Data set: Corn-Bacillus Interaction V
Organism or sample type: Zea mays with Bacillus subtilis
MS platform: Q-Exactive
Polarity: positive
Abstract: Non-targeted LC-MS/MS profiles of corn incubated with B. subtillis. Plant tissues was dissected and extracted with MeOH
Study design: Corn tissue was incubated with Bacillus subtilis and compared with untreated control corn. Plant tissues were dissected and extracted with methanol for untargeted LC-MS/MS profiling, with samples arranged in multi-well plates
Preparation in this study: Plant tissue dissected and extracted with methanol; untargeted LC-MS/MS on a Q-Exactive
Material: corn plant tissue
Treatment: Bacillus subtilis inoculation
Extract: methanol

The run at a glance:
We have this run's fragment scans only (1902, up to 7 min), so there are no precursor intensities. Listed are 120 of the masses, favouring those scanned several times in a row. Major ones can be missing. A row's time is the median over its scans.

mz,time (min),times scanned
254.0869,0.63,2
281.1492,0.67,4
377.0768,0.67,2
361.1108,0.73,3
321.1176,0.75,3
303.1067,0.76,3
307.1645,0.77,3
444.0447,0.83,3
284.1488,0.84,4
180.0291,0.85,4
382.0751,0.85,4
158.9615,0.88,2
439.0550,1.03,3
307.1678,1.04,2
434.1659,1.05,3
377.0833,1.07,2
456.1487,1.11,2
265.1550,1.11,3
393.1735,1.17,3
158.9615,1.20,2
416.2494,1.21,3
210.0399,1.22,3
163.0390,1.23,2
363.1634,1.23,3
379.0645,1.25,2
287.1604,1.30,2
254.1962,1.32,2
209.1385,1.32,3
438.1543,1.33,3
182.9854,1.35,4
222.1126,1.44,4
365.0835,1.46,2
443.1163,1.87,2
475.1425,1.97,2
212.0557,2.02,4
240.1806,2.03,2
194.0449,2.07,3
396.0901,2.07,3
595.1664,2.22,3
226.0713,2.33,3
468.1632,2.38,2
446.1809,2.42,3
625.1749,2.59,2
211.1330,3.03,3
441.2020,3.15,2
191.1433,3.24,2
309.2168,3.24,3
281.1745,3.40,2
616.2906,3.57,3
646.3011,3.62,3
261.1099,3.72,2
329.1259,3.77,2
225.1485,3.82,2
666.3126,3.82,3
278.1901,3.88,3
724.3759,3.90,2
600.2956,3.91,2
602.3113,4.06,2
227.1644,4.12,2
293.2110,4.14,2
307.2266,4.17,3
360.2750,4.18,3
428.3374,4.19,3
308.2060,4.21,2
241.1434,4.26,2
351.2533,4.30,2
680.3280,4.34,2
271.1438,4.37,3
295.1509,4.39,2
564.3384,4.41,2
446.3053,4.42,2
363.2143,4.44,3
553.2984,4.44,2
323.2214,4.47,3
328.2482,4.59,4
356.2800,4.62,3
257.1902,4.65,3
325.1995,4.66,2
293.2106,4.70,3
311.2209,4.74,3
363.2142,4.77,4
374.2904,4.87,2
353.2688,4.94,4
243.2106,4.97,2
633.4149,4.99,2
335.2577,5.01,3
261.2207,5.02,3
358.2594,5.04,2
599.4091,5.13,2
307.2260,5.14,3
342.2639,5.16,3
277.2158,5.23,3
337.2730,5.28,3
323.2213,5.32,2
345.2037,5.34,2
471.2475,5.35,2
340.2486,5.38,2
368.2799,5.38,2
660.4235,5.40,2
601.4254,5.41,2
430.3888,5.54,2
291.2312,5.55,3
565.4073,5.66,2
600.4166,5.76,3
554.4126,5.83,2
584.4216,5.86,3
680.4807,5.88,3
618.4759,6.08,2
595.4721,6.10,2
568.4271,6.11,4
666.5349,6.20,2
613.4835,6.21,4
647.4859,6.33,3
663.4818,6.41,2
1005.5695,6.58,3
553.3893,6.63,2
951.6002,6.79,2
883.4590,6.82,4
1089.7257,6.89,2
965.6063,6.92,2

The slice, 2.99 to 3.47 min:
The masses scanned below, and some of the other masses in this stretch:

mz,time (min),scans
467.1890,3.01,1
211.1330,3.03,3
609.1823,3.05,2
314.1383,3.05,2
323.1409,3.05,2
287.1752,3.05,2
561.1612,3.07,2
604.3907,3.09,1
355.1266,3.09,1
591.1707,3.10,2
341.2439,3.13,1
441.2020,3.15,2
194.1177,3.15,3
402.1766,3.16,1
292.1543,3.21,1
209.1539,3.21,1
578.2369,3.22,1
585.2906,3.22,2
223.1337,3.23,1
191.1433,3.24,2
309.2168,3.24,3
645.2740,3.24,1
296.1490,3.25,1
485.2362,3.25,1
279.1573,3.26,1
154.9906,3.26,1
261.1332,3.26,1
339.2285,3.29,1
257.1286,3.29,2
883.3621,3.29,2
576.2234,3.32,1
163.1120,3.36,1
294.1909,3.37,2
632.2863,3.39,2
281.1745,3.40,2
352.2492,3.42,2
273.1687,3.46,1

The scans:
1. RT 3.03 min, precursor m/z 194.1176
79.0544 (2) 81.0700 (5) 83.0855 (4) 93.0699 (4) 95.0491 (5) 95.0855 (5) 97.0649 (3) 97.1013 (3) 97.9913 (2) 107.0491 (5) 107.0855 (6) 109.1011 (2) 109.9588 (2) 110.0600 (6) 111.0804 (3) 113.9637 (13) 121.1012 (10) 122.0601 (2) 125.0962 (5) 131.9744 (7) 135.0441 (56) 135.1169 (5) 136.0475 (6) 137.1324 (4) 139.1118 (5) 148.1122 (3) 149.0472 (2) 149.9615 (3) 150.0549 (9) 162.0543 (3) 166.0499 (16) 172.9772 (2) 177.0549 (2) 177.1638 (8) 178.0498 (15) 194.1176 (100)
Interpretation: Ion formula probably C11H16NO2+.
Annotated peaks:
- 81.0700 = C6H9+ loss of C5H7NO2
- 83.0855 = C6H11+ loss of C5H5NO2
- 93.0699 = C7H9+ loss of C4H7NO2
- 95.0491 = C6H7O+ loss of C5H9NO
- 95.0855 = C7H11+ loss of C4H5NO2
- 97.0649 = C6H9O+ loss of C5H7NO
- 97.1013 = C7H13+ loss of C4H3NO2
- 107.0491 = C7H7O+ loss of C4H9NO
- 107.0855 = C8H11+ loss of C3H5NO2
- 109.1011 = C8H13+ loss of C3H3NO2
- 110.0600 = C6H8NO+ loss of C5H8O
- 111.0804 = C7H11O+ loss of C4H5NO
- 125.0962 = C8H13O+ loss of C3H3NO
- 135.0441 = C8H7O2+ loss of C3H9N
- 135.1169 = C10H15+ loss of CHNO2
- 139.1118 = C9H15O+ loss of C2HNO
- 148.1122 = C10H14N+ loss of CH2O2
- 150.0549 = C8H8NO2+ loss of C3H8
- 194.1176 = C11H16NO2+ (precursor)

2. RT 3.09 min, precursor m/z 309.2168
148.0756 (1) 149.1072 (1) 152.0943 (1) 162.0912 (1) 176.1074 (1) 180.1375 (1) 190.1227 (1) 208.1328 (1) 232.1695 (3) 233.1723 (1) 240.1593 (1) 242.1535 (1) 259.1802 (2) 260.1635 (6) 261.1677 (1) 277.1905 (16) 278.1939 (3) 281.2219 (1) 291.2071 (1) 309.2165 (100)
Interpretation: Ion formula probably C17H29N2O3+. A better scan would help confirm this.
Annotated peaks:
- 148.0756 = C9H10NO+ loss of C8H19NO2
- 162.0912 = C10H12NO+ loss of C7H17NO2
- 176.1074 = C11H14NO+ loss of C6H15NO2
- 208.1328 = C12H18NO2+ loss of C5H11NO
- 232.1695 = C15H22NO+ loss of C2H7NO2
- 240.1593 = C13H22NO3+ loss of C4H7N
- 242.1535 = C16H20NO+
- 259.1802 = C16H23N2O+
- 260.1635 = C16H22NO2+
- 277.1905 = C16H25N2O2+ loss of CH4O
- 281.2219 = C16H29N2O2+ loss of CO
- 309.2165 = C17H29N2O3+ (precursor)

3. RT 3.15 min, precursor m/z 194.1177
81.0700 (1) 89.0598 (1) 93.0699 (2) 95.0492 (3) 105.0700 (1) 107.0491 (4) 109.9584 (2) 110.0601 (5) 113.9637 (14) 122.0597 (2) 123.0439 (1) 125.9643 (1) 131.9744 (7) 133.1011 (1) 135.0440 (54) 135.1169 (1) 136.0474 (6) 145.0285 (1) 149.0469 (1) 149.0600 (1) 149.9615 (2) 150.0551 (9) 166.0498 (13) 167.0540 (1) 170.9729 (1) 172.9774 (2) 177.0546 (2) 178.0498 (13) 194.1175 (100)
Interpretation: C11H16NO2+; most likely C11H15NO2 as [M+H]+. No structure assigned.
Annotated peaks:
- 93.0699 = C7H9+ loss of C4H7NO2
- 95.0492 = C6H7O+ loss of C5H9NO
- 107.0491 = C7H7O+ loss of C4H9NO
- 110.0601 = C6H8NO+ loss of C5H8O
- 135.0440 = C8H7O2+ loss of C3H9N
- 150.0551 = C8H8NO2+ loss of C3H8
- 194.1175 = C11H16NO2+ (precursor)

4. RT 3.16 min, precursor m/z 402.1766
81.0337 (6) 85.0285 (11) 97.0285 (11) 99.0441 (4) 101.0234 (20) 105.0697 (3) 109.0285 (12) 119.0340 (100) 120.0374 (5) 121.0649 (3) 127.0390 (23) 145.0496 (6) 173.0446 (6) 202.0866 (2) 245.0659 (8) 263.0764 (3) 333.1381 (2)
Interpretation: C18H28NO9+; most likely C18H24O9 as [M+NH4]+. No structure assigned.
Chance of each structure for C18H24O9 [M+NH4]+:
- 19% COC(=O)CC(=O)OCC1OC(OCCc2ccccc2)C(O)C(O)C1O (in silico)
- 81% other
Annotated peaks:
- 81.0337 = C5H5O+
- 85.0285 = C4H5O2+
- 97.0285 = C5H5O2+
- 101.0234 = C4H5O3+
- 109.0285 = C6H5O2+
- 119.0340 = C4H7O4+
- 127.0390 = C6H7O3+
- 145.0496 = C6H9O4+
- 173.0446 = C7H9O5+
- 245.0659 = C10H13O7+ loss of C8H15NO2

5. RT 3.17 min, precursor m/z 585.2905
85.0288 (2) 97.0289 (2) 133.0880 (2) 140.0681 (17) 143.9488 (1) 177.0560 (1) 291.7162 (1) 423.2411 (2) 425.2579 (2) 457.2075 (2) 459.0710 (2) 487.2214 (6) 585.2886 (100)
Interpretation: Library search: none. Formula: undetermined. Small ions: 97.0289 C5H5O2+, 85.0288 C4H5O2+.

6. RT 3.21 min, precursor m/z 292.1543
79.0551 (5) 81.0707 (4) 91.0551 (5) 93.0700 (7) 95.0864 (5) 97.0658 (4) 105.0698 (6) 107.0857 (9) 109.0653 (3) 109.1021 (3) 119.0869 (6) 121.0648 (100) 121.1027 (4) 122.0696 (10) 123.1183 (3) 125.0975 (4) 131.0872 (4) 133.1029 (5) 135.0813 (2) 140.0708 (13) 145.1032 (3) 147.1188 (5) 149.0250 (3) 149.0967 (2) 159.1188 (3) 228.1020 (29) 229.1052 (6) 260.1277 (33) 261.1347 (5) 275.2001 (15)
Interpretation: C16H22NO4+; most likely C16H21NO4 as [M+H]+. No structure assigned.
Annotated peaks:
- 79.0551 = C6H7+
- 81.0707 = C6H9+
- 91.0551 = C7H7+
- 93.0700 = C7H9+ loss of C9H13NO4
- 95.0864 = C7H11+ loss of C9H11NO4
- 105.0698 = C8H9+ loss of C8H13NO4
- 107.0857 = C8H11+ loss of C8H11NO4
- 121.0648 = C8H9O+ loss of C8H13NO3
- 140.0708 = C7H10NO2+ loss of C9H12O2
- 228.1020 = C14H14NO2+
- 260.1277 = C15H18NO3+ loss of CH4O

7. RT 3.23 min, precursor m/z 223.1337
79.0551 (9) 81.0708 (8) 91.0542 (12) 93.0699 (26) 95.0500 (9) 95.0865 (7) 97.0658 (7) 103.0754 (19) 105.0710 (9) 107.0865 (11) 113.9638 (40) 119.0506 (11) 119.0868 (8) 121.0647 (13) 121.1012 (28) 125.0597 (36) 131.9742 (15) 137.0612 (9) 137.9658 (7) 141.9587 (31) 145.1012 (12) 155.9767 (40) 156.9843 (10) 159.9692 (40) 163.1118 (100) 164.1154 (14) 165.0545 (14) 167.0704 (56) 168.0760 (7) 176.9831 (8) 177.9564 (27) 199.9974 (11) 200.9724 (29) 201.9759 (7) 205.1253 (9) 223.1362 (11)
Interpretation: C13H19O3+; most likely C13H18O3 as [M+H]+. No structure assigned.
Annotated peaks:
- 79.0551 = C6H7+ loss of C7H12O3
- 81.0708 = C6H9+ loss of C7H10O3
- 91.0542 = C7H7+ loss of C6H12O3
- 93.0699 = C7H9+ loss of C6H10O3
- 95.0500 = C6H7O+ loss of C7H12O2
- 95.0865 = C7H11+ loss of C6H8O3
- 97.0658 = C6H9O+ loss of C7H10O2
- 103.0754 = C5H11O2+ loss of C8H8O
- 107.0865 = C8H11+ loss of C5H8O3
- 121.0647 = C8H9O+ loss of C5H10O2
- 125.0597 = C7H9O2+ loss of C6H10O
- 145.1012 = C11H13+ loss of C2H6O3
- 163.1118 = C11H15O+ loss of C2H4O2
- 165.0545 = C9H9O3+ loss of C4H10
- 167.0704 = C9H11O3+ loss of C4H8

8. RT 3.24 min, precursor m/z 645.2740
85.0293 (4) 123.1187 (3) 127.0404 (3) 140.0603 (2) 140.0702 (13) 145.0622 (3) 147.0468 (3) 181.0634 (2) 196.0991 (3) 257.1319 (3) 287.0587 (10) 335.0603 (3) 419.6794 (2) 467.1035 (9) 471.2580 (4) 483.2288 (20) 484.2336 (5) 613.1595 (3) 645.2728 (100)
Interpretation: Composition C28H46NaO15+; not identified further. Another ion of the same compound would help confirm this.

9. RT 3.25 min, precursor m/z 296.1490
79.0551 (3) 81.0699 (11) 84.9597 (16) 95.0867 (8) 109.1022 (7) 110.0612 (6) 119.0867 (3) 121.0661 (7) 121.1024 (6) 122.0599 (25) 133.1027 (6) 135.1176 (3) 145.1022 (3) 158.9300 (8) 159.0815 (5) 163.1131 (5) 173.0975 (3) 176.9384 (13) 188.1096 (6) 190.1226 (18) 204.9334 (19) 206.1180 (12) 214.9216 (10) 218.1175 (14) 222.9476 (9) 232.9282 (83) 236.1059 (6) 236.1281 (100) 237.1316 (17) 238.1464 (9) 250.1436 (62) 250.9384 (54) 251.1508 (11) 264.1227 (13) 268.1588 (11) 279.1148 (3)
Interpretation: C15H22NO5+; most likely C15H21NO5 as [M+H]+. No structure assigned.
Annotated peaks:
- 81.0699 = C6H9+
- 109.1022 = C8H13+ loss of C7H9NO5
- 122.0599 = C7H8NO+ loss of C8H14O4
- 190.1226 = C12H16NO+ loss of C3H6O4
- 206.1180 = C12H16NO2+ loss of C3H6O3
- 218.1175 = C13H16NO2+ loss of C2H6O3
- 236.1281 = C13H18NO3+ loss of C2H4O2
- 250.1436 = C14H20NO3+ loss of CH2O2
- 251.1508 = C14H21NO3+•
- 264.1227 = C14H18NO4+ loss of CH4O

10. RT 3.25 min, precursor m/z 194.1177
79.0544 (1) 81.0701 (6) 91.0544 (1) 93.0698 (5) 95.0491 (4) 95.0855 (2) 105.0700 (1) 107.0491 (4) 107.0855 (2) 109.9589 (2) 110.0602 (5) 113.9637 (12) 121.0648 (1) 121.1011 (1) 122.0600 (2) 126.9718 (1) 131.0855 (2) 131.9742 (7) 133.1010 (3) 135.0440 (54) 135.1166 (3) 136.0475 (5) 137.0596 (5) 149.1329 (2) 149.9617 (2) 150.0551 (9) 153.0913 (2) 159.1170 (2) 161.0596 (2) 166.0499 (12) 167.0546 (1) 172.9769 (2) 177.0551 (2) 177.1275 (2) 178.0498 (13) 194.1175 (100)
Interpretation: C11H16NO2+; most likely C11H15NO2 as [M+H]+. No structure assigned.
Annotated peaks:
- 81.0701 = C6H9+ loss of C5H7NO2
- 93.0698 = C7H9+ loss of C4H7NO2
- 95.0491 = C6H7O+ loss of C5H9NO
- 107.0491 = C7H7O+ loss of C4H9NO
- 110.0602 = C6H8NO+ loss of C5H8O
- 135.0440 = C8H7O2+ loss of C3H9N
- 135.1166 = C10H15+ loss of CHNO2
- 137.0596 = C8H9O2+ loss of C3H7N
- 150.0551 = C8H8NO2+ loss of C3H8
- 194.1175 = C11H16NO2+ (precursor)

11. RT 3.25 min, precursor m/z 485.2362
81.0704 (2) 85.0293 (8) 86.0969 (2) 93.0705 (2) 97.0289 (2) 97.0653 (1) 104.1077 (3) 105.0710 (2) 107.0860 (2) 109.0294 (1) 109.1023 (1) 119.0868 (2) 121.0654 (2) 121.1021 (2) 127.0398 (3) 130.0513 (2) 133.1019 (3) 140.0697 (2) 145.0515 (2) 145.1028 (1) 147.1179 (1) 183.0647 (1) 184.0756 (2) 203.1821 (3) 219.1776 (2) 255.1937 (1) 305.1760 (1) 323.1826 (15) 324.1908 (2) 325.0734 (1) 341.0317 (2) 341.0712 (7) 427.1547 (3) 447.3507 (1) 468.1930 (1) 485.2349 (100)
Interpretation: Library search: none. Formula: undetermined. Neutral losses: C6H10O5 to 323.1826. Small ions: 127.0398 C6H7O3+, 121.0654 C8H9O+, 109.0294 C6H5O2+, 107.0860 C8H11+, 104.1077 C5H14NO+, 97.0653 C6H9O+, 97.0289 C5H5O2+, 93.0705 C7H9+, 86.0969 C5H12N+, 85.0293 C4H5O2+, 81.0704 C6H9+. Commonly read as 104.1077 (choline), though other structures fit.

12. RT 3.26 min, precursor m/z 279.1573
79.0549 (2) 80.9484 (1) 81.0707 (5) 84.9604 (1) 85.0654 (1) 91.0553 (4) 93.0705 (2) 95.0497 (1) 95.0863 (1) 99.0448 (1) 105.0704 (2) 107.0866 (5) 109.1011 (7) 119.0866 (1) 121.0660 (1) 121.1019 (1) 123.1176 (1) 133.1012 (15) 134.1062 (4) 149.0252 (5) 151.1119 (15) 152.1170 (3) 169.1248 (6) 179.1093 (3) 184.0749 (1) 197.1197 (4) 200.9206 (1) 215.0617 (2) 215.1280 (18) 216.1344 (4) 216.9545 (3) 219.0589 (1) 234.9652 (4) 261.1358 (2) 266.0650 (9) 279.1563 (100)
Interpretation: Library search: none. Tentative formulas, best first: C16H23O4+, score 0.18. Small ions: 123.1176 C9H15+, 109.1011 C8H13+, 99.0448 C5H7O2+, 95.0863 C7H11+, 95.0497 C6H7O+, 93.0705 C7H9+, 85.0654 C5H9O+, 81.0707 C6H9+, 79.0549 C6H7+.

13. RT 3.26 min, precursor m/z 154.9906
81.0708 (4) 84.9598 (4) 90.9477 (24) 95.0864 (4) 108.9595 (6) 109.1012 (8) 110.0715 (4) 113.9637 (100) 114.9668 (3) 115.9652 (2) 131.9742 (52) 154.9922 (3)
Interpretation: Reads as iron adduct ion (FeC4H7N2O+).

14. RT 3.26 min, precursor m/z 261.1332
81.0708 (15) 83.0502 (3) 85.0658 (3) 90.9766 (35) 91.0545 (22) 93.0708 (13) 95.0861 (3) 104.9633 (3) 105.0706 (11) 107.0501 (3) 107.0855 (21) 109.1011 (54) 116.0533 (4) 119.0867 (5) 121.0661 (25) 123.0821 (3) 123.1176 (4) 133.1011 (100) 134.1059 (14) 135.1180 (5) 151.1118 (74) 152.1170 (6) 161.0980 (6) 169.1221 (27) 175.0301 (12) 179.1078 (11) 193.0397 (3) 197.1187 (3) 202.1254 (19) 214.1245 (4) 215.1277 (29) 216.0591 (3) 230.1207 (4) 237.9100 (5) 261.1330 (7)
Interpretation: Ion formula probably C12H21O6+.
Annotated peaks:
- 81.0708 = C6H9+ loss of C6H12O6
- 91.0545 = C7H7+
- 93.0708 = C7H9+ loss of C5H12O6
- 105.0706 = C8H9+
- 107.0855 = C8H11+ loss of C4H10O6
- 109.1011 = C8H13+ loss of C4H8O6
- 123.1176 = C9H15+ loss of C3H6O6
- 151.1118 = C10H15O+ loss of C2H6O5
- 169.1221 = C10H17O2+ loss of C2H4O4
- 179.1078 = C11H15O2+
- 215.1277 = C11H19O4+ loss of CH2O2
- 261.1330 = C12H21O6+ (precursor)

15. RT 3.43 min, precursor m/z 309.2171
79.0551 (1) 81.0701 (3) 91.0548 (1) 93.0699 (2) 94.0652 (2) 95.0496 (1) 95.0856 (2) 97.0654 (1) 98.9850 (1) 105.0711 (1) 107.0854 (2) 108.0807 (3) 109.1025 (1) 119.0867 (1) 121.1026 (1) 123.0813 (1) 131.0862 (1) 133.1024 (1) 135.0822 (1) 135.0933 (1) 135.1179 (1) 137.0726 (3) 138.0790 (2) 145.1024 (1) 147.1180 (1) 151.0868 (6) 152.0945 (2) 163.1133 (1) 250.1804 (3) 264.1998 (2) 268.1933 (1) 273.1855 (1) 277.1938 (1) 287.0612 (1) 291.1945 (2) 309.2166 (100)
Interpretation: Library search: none. Tentative formulas, best first: C17H29N2O3+, score 0.12. Small ions: 131.0862 C10H11+, 123.0813 C8H11O+, 108.0807 C7H10N+, 107.0854 C8H11+, 97.0654 C6H9O+, 95.0856 C7H11+, 95.0496 C6H7O+, 94.0652 C6H8N+, 93.0699 C7H9+, 91.0548 C7H7+, 81.0701 C6H9+, 79.0551 C6H7+.

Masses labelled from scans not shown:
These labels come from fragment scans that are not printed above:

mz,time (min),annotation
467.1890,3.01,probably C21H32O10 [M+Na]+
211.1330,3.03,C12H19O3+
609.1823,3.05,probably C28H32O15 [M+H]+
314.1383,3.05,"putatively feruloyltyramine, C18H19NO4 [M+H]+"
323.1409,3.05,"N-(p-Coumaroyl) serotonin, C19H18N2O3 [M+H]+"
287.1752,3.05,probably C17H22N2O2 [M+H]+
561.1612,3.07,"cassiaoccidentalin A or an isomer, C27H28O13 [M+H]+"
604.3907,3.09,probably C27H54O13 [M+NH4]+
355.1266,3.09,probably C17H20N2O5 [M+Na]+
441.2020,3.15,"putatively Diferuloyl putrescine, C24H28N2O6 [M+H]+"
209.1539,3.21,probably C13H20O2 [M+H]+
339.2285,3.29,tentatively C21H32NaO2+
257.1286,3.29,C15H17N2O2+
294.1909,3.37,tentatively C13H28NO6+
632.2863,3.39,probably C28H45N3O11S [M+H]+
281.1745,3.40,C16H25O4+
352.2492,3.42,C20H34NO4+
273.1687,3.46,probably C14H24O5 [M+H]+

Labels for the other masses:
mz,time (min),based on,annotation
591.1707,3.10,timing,probably [M+H-H2O]+ of the molecule that gives 609.1823 (C28H32O15)
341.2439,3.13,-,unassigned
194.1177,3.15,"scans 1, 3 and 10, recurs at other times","probably C11H15NO2 [M+H]+ (perhaps background, or a peak's tail)"
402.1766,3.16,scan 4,probably C18H24O9 [M+NH4]+
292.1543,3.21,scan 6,probably C16H21NO4 [M+H]+
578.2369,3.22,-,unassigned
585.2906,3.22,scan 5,unassigned
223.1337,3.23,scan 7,probably C13H18O3 [M+H]+
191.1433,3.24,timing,probably [M+H-H2O]+ of the molecule that gives 209.1539 (C13H20O2)
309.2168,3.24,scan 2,tentatively C17H29N2O3+
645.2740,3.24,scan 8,probably C28H46NaO15+
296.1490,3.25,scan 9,probably C15H21NO5 [M+H]+
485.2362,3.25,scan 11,unassigned
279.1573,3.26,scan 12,unassigned
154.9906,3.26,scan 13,probably an iron adduct ion
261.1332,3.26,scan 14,tentatively C12H21O6+
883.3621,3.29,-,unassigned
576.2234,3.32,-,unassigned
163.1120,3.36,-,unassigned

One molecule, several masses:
- At 3.05 min, 2 masses probably come from one molecule, C28H32O15: 609.1823 [M+H]+ and 591.1707 [M+H-H2O]+.
- At 3.21 min, 2 masses probably come from one molecule, C13H20O2: 209.1539 [M+H]+ and 191.1433 [M+H-H2O]+.